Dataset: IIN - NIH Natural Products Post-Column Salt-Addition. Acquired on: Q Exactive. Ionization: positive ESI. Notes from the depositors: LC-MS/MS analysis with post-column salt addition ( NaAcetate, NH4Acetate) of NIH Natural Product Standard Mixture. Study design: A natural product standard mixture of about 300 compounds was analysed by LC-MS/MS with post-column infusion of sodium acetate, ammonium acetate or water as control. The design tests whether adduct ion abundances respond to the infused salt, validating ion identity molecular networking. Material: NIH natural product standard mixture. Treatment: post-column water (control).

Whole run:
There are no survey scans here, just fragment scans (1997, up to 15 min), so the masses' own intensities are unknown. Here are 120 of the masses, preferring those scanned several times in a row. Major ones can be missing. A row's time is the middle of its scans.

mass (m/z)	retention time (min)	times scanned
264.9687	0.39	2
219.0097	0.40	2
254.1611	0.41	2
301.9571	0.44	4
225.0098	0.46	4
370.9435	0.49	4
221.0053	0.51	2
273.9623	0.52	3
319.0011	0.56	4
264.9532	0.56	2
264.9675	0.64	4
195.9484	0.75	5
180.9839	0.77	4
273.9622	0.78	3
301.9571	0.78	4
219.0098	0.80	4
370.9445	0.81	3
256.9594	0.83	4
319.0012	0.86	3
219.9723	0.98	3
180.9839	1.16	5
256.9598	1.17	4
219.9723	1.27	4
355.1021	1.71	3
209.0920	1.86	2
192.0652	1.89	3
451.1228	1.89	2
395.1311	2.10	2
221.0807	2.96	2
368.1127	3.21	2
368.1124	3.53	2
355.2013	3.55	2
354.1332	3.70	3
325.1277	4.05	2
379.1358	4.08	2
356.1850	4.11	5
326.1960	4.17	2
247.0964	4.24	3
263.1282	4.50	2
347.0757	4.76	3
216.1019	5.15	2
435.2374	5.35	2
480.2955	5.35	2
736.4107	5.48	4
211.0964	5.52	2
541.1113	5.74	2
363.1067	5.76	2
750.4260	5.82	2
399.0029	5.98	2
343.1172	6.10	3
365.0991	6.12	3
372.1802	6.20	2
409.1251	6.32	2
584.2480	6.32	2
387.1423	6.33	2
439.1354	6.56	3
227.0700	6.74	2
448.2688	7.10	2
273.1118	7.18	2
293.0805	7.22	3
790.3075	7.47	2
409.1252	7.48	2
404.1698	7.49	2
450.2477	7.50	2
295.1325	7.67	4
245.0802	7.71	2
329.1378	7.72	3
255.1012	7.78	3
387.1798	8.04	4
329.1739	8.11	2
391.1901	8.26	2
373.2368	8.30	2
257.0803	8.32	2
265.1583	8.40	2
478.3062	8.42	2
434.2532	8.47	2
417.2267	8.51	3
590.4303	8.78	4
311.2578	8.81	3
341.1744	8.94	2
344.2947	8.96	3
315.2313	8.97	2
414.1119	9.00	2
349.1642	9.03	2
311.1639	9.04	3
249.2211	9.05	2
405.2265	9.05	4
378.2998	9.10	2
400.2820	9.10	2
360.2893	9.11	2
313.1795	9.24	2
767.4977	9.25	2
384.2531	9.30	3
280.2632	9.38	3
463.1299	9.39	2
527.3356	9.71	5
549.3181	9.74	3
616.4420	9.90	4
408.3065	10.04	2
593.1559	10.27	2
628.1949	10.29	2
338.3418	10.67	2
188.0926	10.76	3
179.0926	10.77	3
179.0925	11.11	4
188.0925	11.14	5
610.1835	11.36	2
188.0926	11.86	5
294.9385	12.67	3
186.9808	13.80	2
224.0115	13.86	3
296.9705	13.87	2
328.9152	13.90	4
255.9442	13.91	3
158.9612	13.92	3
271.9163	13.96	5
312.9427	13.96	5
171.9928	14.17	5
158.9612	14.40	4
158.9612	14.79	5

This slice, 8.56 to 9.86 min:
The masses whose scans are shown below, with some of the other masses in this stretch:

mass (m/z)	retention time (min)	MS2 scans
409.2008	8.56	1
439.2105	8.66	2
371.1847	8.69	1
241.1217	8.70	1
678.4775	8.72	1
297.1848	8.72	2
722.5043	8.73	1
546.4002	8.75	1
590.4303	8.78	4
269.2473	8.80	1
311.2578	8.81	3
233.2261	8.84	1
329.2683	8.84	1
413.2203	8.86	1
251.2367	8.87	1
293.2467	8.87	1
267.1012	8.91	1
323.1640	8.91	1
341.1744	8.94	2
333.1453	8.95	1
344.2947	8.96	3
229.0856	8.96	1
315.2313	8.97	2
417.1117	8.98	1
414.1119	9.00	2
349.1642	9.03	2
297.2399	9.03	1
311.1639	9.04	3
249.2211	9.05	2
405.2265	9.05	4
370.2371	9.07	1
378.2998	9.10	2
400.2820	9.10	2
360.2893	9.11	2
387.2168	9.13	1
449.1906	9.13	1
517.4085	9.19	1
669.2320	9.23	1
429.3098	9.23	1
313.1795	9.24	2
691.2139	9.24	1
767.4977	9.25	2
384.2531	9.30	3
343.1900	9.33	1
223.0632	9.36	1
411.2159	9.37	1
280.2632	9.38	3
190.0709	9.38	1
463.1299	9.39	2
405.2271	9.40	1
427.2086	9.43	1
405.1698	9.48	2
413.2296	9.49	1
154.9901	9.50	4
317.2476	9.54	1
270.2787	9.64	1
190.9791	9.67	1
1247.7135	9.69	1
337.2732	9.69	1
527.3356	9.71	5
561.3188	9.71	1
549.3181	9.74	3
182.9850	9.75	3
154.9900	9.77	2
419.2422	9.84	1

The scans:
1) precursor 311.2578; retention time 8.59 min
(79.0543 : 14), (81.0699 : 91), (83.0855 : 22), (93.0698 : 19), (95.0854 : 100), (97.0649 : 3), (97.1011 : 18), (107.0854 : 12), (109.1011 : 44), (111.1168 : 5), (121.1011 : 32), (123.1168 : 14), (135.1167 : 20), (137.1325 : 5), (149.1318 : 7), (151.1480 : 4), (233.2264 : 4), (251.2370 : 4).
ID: Composition C19H35O3+; not identified further.
Peak formulas, by exact mass: 79.0543 C6H7+ | 81.0699 C6H9+ | 83.0855 C6H11+ | 93.0698 C7H9+ | 95.0854 C7H11+ | 97.1011 C7H13+ | 107.0854 C8H11+ | 109.1011 C8H13+ | 111.1168 C8H15+ | 121.1011 C9H13+ | 123.1168 C9H15+ | 135.1167 C10H15+ | 137.1325 C10H17+ | 149.1318 C11H17+ | 233.2264 C17H29+

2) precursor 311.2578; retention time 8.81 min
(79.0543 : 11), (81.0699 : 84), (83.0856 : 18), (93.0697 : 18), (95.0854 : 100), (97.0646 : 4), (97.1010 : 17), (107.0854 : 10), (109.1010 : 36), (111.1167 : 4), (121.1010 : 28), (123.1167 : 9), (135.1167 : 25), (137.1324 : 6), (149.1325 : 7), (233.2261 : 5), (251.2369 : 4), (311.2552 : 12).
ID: Composition C19H35O3+; not identified further.
Peak formulas, by exact mass: 79.0543 C6H7+ | 81.0699 C6H9+ | 83.0856 C6H11+ | 93.0697 C7H9+ | 95.0854 C7H11+ | 97.0646 C6H9O+ | 97.1010 C7H13+ | 107.0854 C8H11+ | 109.1010 C8H13+ | 121.1010 C9H13+ | 123.1167 C9H15+ | 135.1167 C10H15+ | 137.1324 C10H17+ | 149.1325 C11H17+ | 233.2261 C17H29+ | 251.2369 C17H31O+ | 311.2552 C19H35O3+ (precursor)

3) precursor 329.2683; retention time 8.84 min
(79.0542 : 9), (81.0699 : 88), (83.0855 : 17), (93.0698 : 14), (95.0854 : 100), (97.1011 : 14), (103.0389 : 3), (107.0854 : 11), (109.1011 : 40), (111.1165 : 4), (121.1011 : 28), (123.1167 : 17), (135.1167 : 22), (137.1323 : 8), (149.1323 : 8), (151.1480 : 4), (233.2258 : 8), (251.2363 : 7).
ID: [M+H]+ of C19H36O4; a weak lead is Avocadene 1-acetate, C=CCCCCCCCCCCCC(O)CC(O)COC(C)=O or something close to it.
Peak formulas, by exact mass: 79.0542 C6H7+ | 81.0699 C6H9+ | 83.0855 C6H11+ | 93.0698 C7H9+ | 95.0854 C7H11+ | 97.1011 C7H13+ | 107.0854 C8H11+ | 109.1011 C8H13+ | 121.1011 C9H13+ | 123.1167 C9H15+ | 135.1167 C10H15+ | 137.1323 C10H17+ | 149.1323 C11H17+ | 151.1480 C11H19+ | 233.2258 C17H29+ | 251.2363 C17H31O+

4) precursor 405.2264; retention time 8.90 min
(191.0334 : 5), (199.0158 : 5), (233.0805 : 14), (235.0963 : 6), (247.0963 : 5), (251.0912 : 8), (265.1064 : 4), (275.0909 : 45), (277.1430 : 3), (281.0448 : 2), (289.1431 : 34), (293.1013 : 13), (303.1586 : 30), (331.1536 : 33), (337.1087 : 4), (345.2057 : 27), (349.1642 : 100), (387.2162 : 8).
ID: Level 2: 3-[5-hydroxy-7-methoxy-2,3-dimethyl-6-(3-methylbut-2-enyl)-4-oxo-2,3-dihydrochromen-8-yl]hexanoic acid | C23H32O6 | [M+H]+ | CCCC(CC(=O)O)c1c(OC)c(CC=C(C)C)c(O)c2c1OC(C)C(C)C2=O.
Peak formulas, by exact mass: 191.0334 C10H7O4+ | 233.0805 C13H13O4+ | 235.0963 C13H15O4+ | 247.0963 C14H15O4+ | 251.0912 C13H15O5+ | 265.1064 C14H17O5+ | 275.0909 C15H15O5+ | 277.1430 C16H21O4+ | 289.1431 C17H21O4+ (*c1c(OC)c(CC=C(C)C)c(O)c2c1OC(C)C(C)C2=O) | 293.1013 C15H17O6+ | 303.1586 C18H23O4+ | 331.1536 C19H23O5+ | 345.2057 C21H29O4+ (*C(CCC)c1c(OC)c(CC=C(C)C)c(O)c2c1OC(C)C(C)C2=O) | 349.1642 C19H25O6+ (*Cc1c(O)c2c(c(C(CCC)CC(=O)O)c1OC)OC(C)C(C)C2=O) | 387.2162 C23H31O5+

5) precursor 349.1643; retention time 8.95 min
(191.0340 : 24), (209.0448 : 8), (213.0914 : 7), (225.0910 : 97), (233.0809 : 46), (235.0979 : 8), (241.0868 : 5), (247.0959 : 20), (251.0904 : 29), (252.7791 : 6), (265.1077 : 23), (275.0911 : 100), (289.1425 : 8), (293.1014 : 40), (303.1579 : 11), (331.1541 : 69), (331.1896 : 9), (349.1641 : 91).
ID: Composition C19H25O6+; not identified further.
Peak formulas, by exact mass: 191.0340 C10H7O4+ | 209.0448 C10H9O5+ | 213.0914 C14H13O2+ | 233.0809 C13H13O4+ | 247.0959 C14H15O4+ | 251.0904 C13H15O5+ | 275.0911 C15H15O5+ | 289.1425 C17H21O4+ | 293.1014 C15H17O6+ | 303.1579 C18H23O4+ | 331.1541 C19H23O5+ | 349.1641 C19H25O6+ (precursor)

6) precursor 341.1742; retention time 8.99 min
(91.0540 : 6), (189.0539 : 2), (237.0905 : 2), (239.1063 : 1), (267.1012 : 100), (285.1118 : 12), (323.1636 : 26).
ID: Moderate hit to 2-hydroxy-4-methoxy-3-(3-methylbut-2-enyl)-6-(2-phenylethyl)benzoic acid, COc1cc(CCc2ccccc2)c(C(=O)O)c(O)c1CC=C(C)C; C21H24O4 as [M+H]+. The formula is firmer than the structure.
Peak formulas, by exact mass: 91.0540 C7H7+ | 189.0539 C11H9O3+ | 237.0905 C16H13O2+ | 239.1063 C16H15O2+ | 267.1012 C17H15O3+ | 285.1118 C17H17O4+ | 323.1636 C21H23O3+

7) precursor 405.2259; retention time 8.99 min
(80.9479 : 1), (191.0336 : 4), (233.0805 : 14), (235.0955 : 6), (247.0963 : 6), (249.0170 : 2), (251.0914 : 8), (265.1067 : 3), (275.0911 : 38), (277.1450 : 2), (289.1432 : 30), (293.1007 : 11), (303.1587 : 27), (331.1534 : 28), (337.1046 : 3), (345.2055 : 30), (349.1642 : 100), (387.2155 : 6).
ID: [M+H]+ of 3-[5-hydroxy-7-methoxy-2,3-dimethyl-6-(3-methylbut-2-enyl)-4-oxo-2,3-dihydrochromen-8-yl]hexanoic acid (C23H32O6); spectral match. CCCC(CC(=O)O)c1c(OC)c(CC=C(C)C)c(O)c2c1OC(C)C(C)C2=O.
Peak formulas, by exact mass: 191.0336 C10H7O4+ | 233.0805 C13H13O4+ | 235.0955 C13H15O4+ | 247.0963 C14H15O4+ | 251.0914 C13H15O5+ | 265.1067 C14H17O5+ | 275.0911 C15H15O5+ | 289.1432 C17H21O4+ (*c1c(OC)c(CC=C(C)C)c(O)c2c1OC(C)C(C)C2=O) | 293.1007 C15H17O6+ | 303.1587 C18H23O4+ | 331.1534 C19H23O5+ | 345.2055 C21H29O4+ (*C(CCC)c1c(OC)c(CC=C(C)C)c(O)c2c1OC(C)C(C)C2=O) | 349.1642 C19H25O6+ (*Cc1c(O)c2c(c(C(CCC)CC(=O)O)c1OC)OC(C)C(C)C2=O) | 387.2155 C23H31O5+

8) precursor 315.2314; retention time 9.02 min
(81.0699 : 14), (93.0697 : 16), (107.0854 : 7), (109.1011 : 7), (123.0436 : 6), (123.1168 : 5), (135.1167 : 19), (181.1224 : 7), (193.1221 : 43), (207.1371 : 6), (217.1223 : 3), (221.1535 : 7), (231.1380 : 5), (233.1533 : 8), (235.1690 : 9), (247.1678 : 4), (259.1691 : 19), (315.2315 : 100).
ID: Ion C21H31O2+, likely [M+H]+ of C21H30O2; structure open.
Chance of each structure for C21H30O2 [M+H]+: 21% delta9-Tetrahydrocannabinol, CCCCCc1cc(O)c2c(c1)OC(C)(C)C1CCC(C)=CC21 | 19% Cannabidiol, C=C(C)C1CCC(C)=CC1c1c(O)cc(CCCCC)cc1O | 4% Isotetrahydrocannabinol, C=C(C)C1CCC2(C)CC1c1c(O)cc(CCCCC)cc1O2 | 4% C=C(C)C1CCC=C(C)C1c1c(O)cc(CCCCC)cc1O | 4% CC=CC1CCC(C)=CC1c1c(O)cc(CCCCC)cc1O | 48% none of these
Peak formulas, by exact mass: 81.0699 C6H9+ | 93.0697 C7H9+ | 107.0854 C8H11+ | 109.1011 C8H13+ | 123.0436 C7H7O2+ | 123.1168 C9H15+ | 135.1167 C10H15+ | 181.1224 C11H17O2+ | 193.1221 C12H17O2+ | 207.1371 C13H19O2+ | 217.1223 C14H17O2+ | 221.1535 C14H21O2+ | 231.1380 C15H19O2+ | 233.1533 C15H21O2+ | 235.1690 C15H23O2+ | 259.1691 C17H23O2+ | 315.2315 C21H31O2+ (precursor)

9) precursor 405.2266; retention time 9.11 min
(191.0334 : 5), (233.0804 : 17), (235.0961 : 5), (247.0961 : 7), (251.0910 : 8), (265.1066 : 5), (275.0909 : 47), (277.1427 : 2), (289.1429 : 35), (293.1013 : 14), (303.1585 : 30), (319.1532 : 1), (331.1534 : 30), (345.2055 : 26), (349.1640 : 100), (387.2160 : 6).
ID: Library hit: 3-[5-hydroxy-7-methoxy-2,3-dimethyl-6-(3-methylbut-2-enyl)-4-oxo-2,3-dihydrochromen-8-yl]hexanoic acid; C23H32O6; [M+H]+; CCCC(CC(=O)O)c1c(OC)c(CC=C(C)C)c(O)c2c1OC(C)C(C)C2=O.
Peak formulas, by exact mass: 191.0334 C10H7O4+ | 233.0804 C13H13O4+ | 235.0961 C13H15O4+ | 247.0961 C14H15O4+ | 251.0910 C13H15O5+ | 265.1066 C14H17O5+ | 275.0909 C15H15O5+ | 277.1427 C16H21O4+ | 289.1429 C17H21O4+ (*c1c(OC)c(CC=C(C)C)c(O)c2c1OC(C)C(C)C2=O) | 293.1013 C15H17O6+ | 303.1585 C18H23O4+ | 319.1532 C18H23O5+ | 331.1534 C19H23O5+ | 345.2055 C21H29O4+ (*C(CCC)c1c(OC)c(CC=C(C)C)c(O)c2c1OC(C)C(C)C2=O) | 349.1640 C19H25O6+ (*Cc1c(O)c2c(c(C(CCC)CC(=O)O)c1OC)OC(C)C(C)C2=O) | 387.2160 C23H31O5+

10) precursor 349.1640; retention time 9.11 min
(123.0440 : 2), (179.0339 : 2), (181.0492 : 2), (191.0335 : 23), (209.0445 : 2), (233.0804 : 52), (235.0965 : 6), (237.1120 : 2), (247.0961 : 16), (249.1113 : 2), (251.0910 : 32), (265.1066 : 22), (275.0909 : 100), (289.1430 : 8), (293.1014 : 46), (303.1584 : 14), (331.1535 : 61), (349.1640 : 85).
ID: Composition C19H25O6+; not identified further.
Peak formulas, by exact mass: 191.0335 C10H7O4+ | 233.0804 C13H13O4+ | 235.0965 C13H15O4+ | 247.0961 C14H15O4+ | 251.0910 C13H15O5+ | 265.1066 C14H17O5+ | 275.0909 C15H15O5+ | 289.1430 C17H21O4+ | 293.1014 C15H17O6+ | 303.1584 C18H23O4+ | 331.1535 C19H23O5+ | 349.1640 C19H25O6+ (precursor)

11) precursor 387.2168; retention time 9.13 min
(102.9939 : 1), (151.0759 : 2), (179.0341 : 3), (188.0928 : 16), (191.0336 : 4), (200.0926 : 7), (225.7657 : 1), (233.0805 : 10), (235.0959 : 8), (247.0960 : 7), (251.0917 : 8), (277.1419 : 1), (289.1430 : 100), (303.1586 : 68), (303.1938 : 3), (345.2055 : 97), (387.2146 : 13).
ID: This mass peaks at the same time as that of scan 4, and together they fit one molecule, C23H32O6, as [M+H]+ there and [M+H-H2O]+ here. That would make the ion C23H31O5+.
Peak formulas, by exact mass: 191.0336 C10H7O4+ | 233.0805 C13H13O4+ | 235.0959 C13H15O4+ | 247.0960 C14H15O4+ | 251.0917 C13H15O5+ | 289.1430 C17H21O4+ | 303.1586 C18H23O4+ | 345.2055 C21H29O4+ | 387.2146 C23H31O5+ (precursor)

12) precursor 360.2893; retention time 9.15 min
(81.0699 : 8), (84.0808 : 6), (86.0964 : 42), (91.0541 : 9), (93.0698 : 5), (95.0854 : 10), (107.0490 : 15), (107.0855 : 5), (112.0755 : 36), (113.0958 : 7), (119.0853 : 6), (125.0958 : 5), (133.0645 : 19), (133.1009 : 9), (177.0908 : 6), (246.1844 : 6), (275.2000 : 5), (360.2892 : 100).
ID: Composition C23H38NO2+; not identified further.
Peak formulas, by exact mass: 81.0699 C6H9+ | 84.0808 C5H10N+ | 86.0964 C5H12N+ | 91.0541 C7H7+ | 93.0698 C7H9+ | 95.0854 C7H11+ | 107.0490 C7H7O+ | 107.0855 C8H11+ | 112.0755 C6H10NO+ | 113.0958 C7H13O+ | 119.0853 C9H11+ | 125.0958 C8H13O+ | 133.0645 C9H9O+ | 133.1009 C10H13+ | 177.0908 C11H13O2+ | 246.1844 C16H24NO+ | 275.2000 C18H27O2+ | 360.2892 C23H38NO2+ (precursor)

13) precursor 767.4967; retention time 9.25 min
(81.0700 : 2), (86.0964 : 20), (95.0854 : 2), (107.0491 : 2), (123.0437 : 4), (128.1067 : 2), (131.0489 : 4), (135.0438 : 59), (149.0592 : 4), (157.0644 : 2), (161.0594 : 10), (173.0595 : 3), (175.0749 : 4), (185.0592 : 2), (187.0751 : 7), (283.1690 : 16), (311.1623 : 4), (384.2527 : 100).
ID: Composition C48H67N2O6+; not identified further.
Peak formulas, by exact mass: 86.0964 C5H12N+ | 135.0438 C8H7O2+ | 161.0594 C10H9O2+ | 175.0749 C11H11O2+ | 187.0751 C12H11O2+ | 283.1690 C19H23O2+ | 384.2527 C24H34NO3+

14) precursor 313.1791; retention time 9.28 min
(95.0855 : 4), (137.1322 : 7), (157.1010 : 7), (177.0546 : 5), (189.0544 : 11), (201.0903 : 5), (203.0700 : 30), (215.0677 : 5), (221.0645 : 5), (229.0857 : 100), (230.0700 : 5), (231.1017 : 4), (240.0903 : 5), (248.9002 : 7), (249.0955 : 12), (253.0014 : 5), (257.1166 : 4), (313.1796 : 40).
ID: Ion C20H25O3+, likely [M+H]+ of C20H24O3; structure open.
Chance of each structure for C20H24O3 [M+H]+: 27% CC(C)=CCCC1(C)c2c(c3c(C)cccc3oc2=O)OC1C | 3% C=CC1(C)CC(CC(C)C)Oc2c1c(=O)oc1cccc(C)c21 (in silico) | 70% none of these
Peak formulas, by exact mass: 95.0855 C7H11+ | 137.1322 C10H17+ | 157.1010 C12H13+ | 177.0546 C10H9O3+ | 189.0544 C11H9O3+ | 201.0903 C13H13O2+ | 203.0700 C12H11O3+ | 229.0857 C14H13O3+ | 257.1166 C16H17O3+ | 313.1796 C20H25O3+ (precursor)

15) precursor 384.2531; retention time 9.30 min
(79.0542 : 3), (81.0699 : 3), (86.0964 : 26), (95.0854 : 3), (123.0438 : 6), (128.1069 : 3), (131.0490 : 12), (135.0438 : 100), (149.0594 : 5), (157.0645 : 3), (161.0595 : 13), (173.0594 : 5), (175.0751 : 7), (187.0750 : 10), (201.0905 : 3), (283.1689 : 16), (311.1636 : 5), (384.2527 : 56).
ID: Putatively guineensine (C24H33NO3, [M+H]+): CC(C)CNC(=O)C=CC=CCCCCCCC=Cc1ccc2c(c1)OCO2 The spectrum does not place double bonds or branches.
Peak formulas, by exact mass: 81.0699 C6H9+ | 86.0964 C5H12N+ | 95.0854 C7H11+ | 123.0438 C7H7O2+ | 128.1069 C7H14NO+ | 131.0490 C9H7O+ | 135.0438 C8H7O2+ | 149.0594 C9H9O2+ | 161.0595 C10H9O2+ | 173.0594 C11H9O2+ | 175.0751 C11H11O2+ | 187.0750 C12H11O2+ | 201.0905 C13H13O2+ | 283.1689 C19H23O2+ | 311.1636 C20H23O3+ | 384.2527 C24H34NO3+ (precursor)

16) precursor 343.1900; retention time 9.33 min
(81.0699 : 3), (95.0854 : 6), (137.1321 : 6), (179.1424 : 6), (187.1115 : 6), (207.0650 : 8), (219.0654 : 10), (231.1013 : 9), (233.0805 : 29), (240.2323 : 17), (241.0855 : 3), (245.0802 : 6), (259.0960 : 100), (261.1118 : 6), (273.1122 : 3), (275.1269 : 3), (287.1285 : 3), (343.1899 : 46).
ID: Ion C21H27O4+, likely [M+H]+ of C21H26O4; structure open.
Chance of each structure for C21H26O4 [M+H]+: 18% COc1cc(C)c2c3c(c(=O)oc2c1)C(C)(CCC=C(C)C)C(C)O3 (in silico) | 3% C=CC(C)(CCC=C(C)C)c1c(OC)cc(OC)c2ccc(=O)oc12 (in silico) | 79% none of these
Peak formulas, by exact mass: 95.0854 C7H11+ | 137.1321 C10H17+ | 179.1424 C12H19O+ | 187.1115 C13H15O+ | 207.0650 C11H11O4+ | 219.0654 C12H11O4+ | 231.1013 C14H15O3+ | 233.0805 C13H13O4+ | 245.0802 C14H13O4+ | 259.0960 C15H15O4+ | 261.1118 C15H17O4+ | 343.1899 C21H27O4+ (precursor)

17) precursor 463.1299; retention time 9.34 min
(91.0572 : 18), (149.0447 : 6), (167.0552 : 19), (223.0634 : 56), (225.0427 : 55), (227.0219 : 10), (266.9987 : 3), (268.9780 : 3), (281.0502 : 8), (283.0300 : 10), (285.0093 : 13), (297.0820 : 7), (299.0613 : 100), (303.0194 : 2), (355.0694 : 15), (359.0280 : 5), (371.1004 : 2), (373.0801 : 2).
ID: Reads as siloxane background ion.

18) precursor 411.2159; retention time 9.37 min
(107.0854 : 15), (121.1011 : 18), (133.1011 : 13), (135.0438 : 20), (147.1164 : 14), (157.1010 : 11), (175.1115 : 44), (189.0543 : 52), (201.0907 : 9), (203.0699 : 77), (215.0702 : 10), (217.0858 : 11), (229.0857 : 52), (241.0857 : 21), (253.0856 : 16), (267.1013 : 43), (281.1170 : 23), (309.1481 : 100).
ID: Tentative composition C25H31O5+.
Peak formulas, by exact mass: 107.0854 C8H11+ | 121.1011 C9H13+ | 133.1011 C10H13+ | 135.0438 C8H7O2+ | 147.1164 C11H15+ | 157.1010 C12H13+ | 175.1115 C12H15O+ | 189.0543 C11H9O3+ | 201.0907 C13H13O2+ | 203.0699 C12H11O3+ | 215.0702 C13H11O3+ | 217.0858 C13H13O3+ | 229.0857 C14H13O3+ | 241.0857 C15H13O3+ | 253.0856 C16H13O3+ | 267.1013 C17H15O3+ | 281.1170 C18H17O3+ | 309.1481 C20H21O3+

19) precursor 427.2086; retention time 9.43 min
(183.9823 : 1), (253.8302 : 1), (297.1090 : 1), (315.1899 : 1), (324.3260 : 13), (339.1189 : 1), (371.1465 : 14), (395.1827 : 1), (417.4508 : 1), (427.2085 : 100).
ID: Ion C23H32NaO6+, likely [M+Na]+ of C23H32O6; structure open.
Peak formulas, by exact mass: 297.1090 C16H18NaO4+ | 339.1189 C18H20NaO5+ | 371.1465 C19H24NaO6+ | 395.1827 C22H28NaO5+ | 427.2085 C23H32NaO6+ (precursor)

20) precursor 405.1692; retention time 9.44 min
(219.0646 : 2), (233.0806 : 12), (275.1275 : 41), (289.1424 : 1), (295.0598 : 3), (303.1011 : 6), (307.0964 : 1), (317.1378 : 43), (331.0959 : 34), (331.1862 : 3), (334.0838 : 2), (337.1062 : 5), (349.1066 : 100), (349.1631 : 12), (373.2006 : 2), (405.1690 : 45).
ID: Composition C25H25O5+; not identified further. Likely class: Isoflavonoids.
Peak formulas, by exact mass: 233.0806 C13H13O4+ | 275.1275 C16H19O4+ | 303.1011 C20H15O3+ | 317.1378 C18H21O5+ | 331.0959 C21H15O4+ | 337.1062 C20H17O5+ | 349.1066 C21H17O5+ | 405.1690 C25H25O5+ (precursor)

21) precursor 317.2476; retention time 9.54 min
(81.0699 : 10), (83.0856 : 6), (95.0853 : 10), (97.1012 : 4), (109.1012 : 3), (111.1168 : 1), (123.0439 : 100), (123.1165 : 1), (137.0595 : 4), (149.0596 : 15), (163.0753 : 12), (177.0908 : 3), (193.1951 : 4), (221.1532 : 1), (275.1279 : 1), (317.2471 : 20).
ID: Composition C21H33O2+; not identified further.
Peak formulas, by exact mass: 81.0699 C6H9+ | 83.0856 C6H11+ | 95.0853 C7H11+ | 123.0439 C7H7O2+ | 149.0596 C9H9O2+ | 163.0753 C10H11O2+ | 317.2471 C21H33O2+ (precursor)

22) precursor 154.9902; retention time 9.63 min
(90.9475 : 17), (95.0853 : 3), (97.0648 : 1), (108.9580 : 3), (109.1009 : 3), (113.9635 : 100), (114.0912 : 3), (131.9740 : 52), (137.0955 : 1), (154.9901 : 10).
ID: Probably not a sample metabolite as such: iron adduct ion, FeC4H7N2O+.

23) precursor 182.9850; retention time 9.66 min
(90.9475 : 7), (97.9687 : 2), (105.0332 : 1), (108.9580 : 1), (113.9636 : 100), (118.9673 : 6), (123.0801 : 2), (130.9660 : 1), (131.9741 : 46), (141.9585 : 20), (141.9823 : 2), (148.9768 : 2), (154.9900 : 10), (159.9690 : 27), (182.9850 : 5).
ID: Reads as inorganic or metal-containing ion.

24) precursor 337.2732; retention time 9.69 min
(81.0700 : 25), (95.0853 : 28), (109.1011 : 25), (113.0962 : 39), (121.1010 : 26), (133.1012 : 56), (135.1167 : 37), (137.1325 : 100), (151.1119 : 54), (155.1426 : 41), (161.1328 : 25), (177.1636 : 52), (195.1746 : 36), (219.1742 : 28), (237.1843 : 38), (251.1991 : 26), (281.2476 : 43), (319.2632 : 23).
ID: Composition C21H37O3+; not identified further.
Peak formulas, by exact mass: 81.0700 C6H9+ | 95.0853 C7H11+ | 109.1011 C8H13+ | 113.0962 C7H13O+ | 121.1010 C9H13+ | 133.1012 C10H13+ | 135.1167 C10H15+ | 137.1325 C10H17+ | 151.1119 C10H15O+ | 155.1426 C10H19O+ | 161.1328 C12H17+ | 177.1636 C13H21+ | 195.1746 C13H23O+ | 219.1742 C15H23O+ | 237.1843 C15H25O2+ | 281.2476 C18H33O2+ | 319.2632 C21H35O2+

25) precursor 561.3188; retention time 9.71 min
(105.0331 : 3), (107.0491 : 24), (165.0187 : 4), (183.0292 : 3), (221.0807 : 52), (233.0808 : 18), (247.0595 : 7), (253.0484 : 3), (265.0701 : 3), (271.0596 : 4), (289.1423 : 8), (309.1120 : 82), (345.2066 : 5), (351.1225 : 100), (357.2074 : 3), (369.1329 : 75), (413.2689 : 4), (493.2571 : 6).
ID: Ion C35H45O6+, likely [M+H]+ of C35H44O6; structure open.
Chance of each structure for C35H44O6 [M+H]+: 29% Brasiliensophyllic acid b, C=C(C)C1CC(CC2(CC=C(C)C)C(=O)C3=C(OC(C)C(C)C3=O)C(C(CC(=O)O)c3ccccc3)=C2O)C1(C)C | 22% C=C(C)C(CC=C(C)C)CC1(CC=C(C)C)C(=O)C(C(CC(=O)O)c2ccccc2)=C(O)C2=C1OC(C)C(C)C2=O | 49% none of these
Peak formulas, by exact mass: 107.0491 C7H7O+ | 221.0807 C12H13O4+ | 233.0808 C13H13O4+ | 247.0595 C13H11O5+ | 289.1423 C17H21O4+ | 309.1120 C19H17O4+ | 345.2066 C21H29O4+ | 351.1225 C21H19O5+ | 369.1329 C21H21O6+ | 413.2689 C26H37O4+ | 493.2571 C30H37O6+

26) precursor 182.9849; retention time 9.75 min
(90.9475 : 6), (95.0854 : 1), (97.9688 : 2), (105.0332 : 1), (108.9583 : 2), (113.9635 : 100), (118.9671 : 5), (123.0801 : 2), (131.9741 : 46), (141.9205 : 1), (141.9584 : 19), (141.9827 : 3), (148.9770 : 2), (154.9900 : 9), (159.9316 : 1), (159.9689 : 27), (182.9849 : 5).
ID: Reads as inorganic or metal-containing ion.

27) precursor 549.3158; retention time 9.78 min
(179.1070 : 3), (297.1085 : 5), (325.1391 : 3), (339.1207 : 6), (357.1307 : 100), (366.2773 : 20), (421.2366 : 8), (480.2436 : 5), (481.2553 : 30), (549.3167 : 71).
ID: Ion C32H46NaO6+, likely [M+Na]+ of C32H46O6; structure open. A better scan would help confirm this.
Chance of each structure for C32H46O6 [M+Na]+: 15% C=C(C)C(CC=C(C)C)CC1(CC=C(C)C)C(=O)C2=C(OC(C)C(C)C2=O)C(C(CCC)CC(=O)O)=C1O | 12% C=C(C)CCC1(CC2CC(C(=C)C)C2(C)C)C(=O)C2=C(OC(C)C(C)C2=O)C(C(CCC)CC(=O)O)=C1O | 5% C=C(C)C1C(CC2(CC=C(C)C)C(=O)C(C(CCC)CC(=O)O)=C3OC(C)(C)CC(=O)C3=C2O)CC1(C)C | 4% C=C(C)CCC(CC1(CC=C(C)C)C(=O)C(C(CCC)CC(=O)O)=C(O)C2=C1OC(C)C(C)C2=O)C(=C)C | 64% none of these
Peak formulas, by exact mass: 297.1085 C16H18NaO4+ | 339.1207 C18H20NaO5+ | 357.1307 C18H22NaO6+ | 421.2366 C27H33O4+ | 481.2553 C27H38NaO6+ | 549.3167 C32H46NaO6+ (precursor)

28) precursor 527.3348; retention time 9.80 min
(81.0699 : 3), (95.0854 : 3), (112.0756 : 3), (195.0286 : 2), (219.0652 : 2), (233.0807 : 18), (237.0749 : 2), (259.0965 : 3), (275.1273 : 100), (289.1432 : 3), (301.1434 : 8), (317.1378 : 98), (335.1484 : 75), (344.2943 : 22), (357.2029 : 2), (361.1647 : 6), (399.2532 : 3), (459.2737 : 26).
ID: Appears at about the same time as scan 27, and together they fit one molecule, C32H46O6, as [M+Na]+ there and [M+H]+ here. So this ion is probably C32H47O6+.
Chance of each structure for C32H46O6 [M+H]+: 45% C=C(C)C(CC=C(C)C)CC1(CC=C(C)C)C(=O)C2=C(OC(C)C(C)C2=O)C(C(CCC)CC(=O)O)=C1O | 14% Inophylloidic acid, C=C(C)CCC1(CC2CC(C(=C)C)C2(C)C)C(=O)C(C(CCC)CC(=O)O)=C2OC(C)C(C)C(=O)C2=C1O | 12% C=C(C)CCC(CC1(CC=C(C)C)C(=O)C(C(CCC)CC(=O)O)=C(O)C2=C1OC(C)C(C)C2=O)C(=C)C | 29% none of these
Peak formulas, by exact mass: 233.0807 C13H13O4+ | 275.1273 C16H19O4+ | 301.1434 C18H21O4+ | 317.1378 C18H21O5+ | 335.1484 C18H23O6+ | 361.1647 C20H25O6+ | 459.2737 C27H39O6+

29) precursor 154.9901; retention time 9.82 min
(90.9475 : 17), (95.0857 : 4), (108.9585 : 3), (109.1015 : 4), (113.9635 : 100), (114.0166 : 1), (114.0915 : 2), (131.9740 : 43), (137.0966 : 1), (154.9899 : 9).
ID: Probably not a sample metabolite as such: iron adduct ion, FeC4H7N2O+.

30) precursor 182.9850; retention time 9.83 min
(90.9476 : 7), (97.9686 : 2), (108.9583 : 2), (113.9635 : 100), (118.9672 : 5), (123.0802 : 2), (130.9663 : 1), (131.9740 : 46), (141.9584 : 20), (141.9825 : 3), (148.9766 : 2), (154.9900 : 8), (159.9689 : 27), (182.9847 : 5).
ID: Reads as inorganic or metal-containing ion.

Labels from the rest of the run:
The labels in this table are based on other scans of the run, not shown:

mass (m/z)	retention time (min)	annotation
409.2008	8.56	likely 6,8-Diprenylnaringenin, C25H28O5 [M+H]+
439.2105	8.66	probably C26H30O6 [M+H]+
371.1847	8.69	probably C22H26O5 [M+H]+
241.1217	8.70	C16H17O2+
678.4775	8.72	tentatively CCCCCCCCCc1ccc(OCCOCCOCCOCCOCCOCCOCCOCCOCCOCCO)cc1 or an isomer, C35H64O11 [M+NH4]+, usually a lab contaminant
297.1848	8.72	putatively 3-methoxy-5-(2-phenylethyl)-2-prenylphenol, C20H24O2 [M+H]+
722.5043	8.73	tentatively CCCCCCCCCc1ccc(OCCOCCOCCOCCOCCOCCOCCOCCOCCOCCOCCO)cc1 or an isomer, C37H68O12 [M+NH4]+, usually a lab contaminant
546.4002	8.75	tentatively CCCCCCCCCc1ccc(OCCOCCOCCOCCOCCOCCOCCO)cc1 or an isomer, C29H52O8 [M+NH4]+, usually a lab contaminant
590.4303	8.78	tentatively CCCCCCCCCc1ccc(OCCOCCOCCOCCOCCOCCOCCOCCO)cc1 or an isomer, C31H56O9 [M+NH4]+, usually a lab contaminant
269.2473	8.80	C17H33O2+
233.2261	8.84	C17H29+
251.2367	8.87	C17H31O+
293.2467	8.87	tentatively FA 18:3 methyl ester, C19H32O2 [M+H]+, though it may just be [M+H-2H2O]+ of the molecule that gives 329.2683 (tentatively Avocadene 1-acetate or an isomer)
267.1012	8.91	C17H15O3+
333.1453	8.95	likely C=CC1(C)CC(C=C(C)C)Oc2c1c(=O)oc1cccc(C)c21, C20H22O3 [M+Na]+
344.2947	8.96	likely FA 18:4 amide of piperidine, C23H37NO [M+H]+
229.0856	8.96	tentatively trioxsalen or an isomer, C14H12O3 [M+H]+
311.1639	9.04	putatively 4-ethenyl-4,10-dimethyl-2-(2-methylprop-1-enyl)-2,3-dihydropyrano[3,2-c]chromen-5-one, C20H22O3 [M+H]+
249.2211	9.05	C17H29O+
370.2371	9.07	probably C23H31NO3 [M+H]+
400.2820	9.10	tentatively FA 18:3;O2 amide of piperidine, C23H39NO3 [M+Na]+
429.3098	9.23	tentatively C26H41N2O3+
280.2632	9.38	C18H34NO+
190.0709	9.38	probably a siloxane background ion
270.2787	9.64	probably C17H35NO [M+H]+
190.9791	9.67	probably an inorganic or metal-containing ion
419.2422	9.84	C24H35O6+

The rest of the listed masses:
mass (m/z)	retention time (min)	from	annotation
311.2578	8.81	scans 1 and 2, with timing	probably [M+H-H2O]+ of the molecule that gives 329.2683 (tentatively Avocadene 1-acetate or an isomer)
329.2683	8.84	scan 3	tentatively Avocadene 1-acetate or an isomer, C19H36O4 [M+H]+
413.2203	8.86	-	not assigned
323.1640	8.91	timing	probably [M+H-H2O]+ of the molecule that gives 341.1744 (C21H24O4)
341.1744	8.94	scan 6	tentatively 2-hydroxy-4-methoxy-3-(3-methylbut-2-enyl)-6-(2-phenylethyl)benzoic acid or an isomer, C21H24O4 [M+H]+
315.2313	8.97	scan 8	probably C21H30O2 [M+H]+
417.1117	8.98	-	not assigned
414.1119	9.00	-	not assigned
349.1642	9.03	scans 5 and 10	C19H25O6+
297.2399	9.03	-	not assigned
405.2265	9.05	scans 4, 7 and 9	putatively 3-[5-hydroxy-7-methoxy-2,3-dimethyl-6-(3-methylbut-2-enyl)-4-oxo-2,3-dihydrochromen-8-yl]hexanoic acid, C23H32O6 [M+H]+
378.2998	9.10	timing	probably [M+H]+ of the molecule that gives 400.2820 (tentatively FA 18:3;O2 amide of piperidine)
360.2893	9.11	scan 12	C23H38NO2+
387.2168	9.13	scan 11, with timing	probably [M+H-H2O]+ of the molecule that gives 405.2265 (C23H32O6)
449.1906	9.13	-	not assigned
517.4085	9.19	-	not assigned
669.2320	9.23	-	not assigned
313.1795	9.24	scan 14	probably C20H24O3 [M+H]+
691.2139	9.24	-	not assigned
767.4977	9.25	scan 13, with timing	probably [2M+H]+ of the molecule that gives 384.2531 (putatively guineensine or an isomer)
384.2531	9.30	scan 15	putatively guineensine or an isomer, C24H33NO3 [M+H]+
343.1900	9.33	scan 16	probably C21H26O4 [M+H]+
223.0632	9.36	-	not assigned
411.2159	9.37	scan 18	tentatively C25H31O5+
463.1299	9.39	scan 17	probably a siloxane background ion
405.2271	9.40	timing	probably [M+H]+ of the molecule that gives 427.2086 (C23H32O6)
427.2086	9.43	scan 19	probably C23H32O6 [M+Na]+
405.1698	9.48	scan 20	C25H25O5+
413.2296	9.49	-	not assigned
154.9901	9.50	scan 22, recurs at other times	probably an iron adduct ion (perhaps background, or a peak's tail)
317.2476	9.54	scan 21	C21H33O2+
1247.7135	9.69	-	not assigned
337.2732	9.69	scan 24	C21H37O3+
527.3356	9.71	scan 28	probably C32H46O6 [M+H]+
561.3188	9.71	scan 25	probably C35H44O6 [M+H]+
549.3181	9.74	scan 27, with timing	probably [M+Na]+ of the molecule that gives 527.3356 (C32H46O6)
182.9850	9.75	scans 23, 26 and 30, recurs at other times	probably an inorganic or metal-containing ion (perhaps background, or a peak's tail)
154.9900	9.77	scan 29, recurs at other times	probably an iron adduct ion (perhaps background, or a peak's tail)

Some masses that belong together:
- At 8.84 min, 2 masses probably come from one molecule, tentatively Avocadene 1-acetate or an isomer (C19H36O4): 329.2683 [M+H]+ and 311.2578 [M+H-H2O]+.
- At 8.94 min, 2 masses probably come from one molecule, tentatively 2-hydroxy-4-methoxy-3-(3-methylbut-2-enyl)-6-(2-phenylethyl)benzoic acid or an isomer (C21H24O4): 341.1744 [M+H]+ and 323.1640 [M+H-H2O]+.
- At 9.05 min, 2 masses probably come from one molecule, putatively 3-[5-hydroxy-7-methoxy-2,3-dimethyl-6-(3-methylbut-2-enyl)-4-oxo-2,3-dihydrochromen-8-yl]hexanoic acid (C23H32O6): 405.2265 [M+H]+ and 387.2168 [M+H-H2O]+.
- At 9.10 min, 2 masses probably come from one molecule, tentatively FA 18:3;O2 amide of piperidine (C23H39NO3): 400.2820 [M+Na]+ and 378.2998 [M+H]+.
- At 9.30 min, 2 masses probably come from one molecule, putatively guineensine or an isomer (C24H33NO3): 384.2531 [M+H]+ and 767.4977 [2M+H]+.
- At 9.43 min, 2 masses probably come from one molecule, C23H32O6: 427.2086 [M+Na]+ and 405.2271 [M+H]+.
- At 9.71 min, 2 masses probably come from one molecule, C32H46O6: 527.3356 [M+H]+ and 549.3181 [M+Na]+.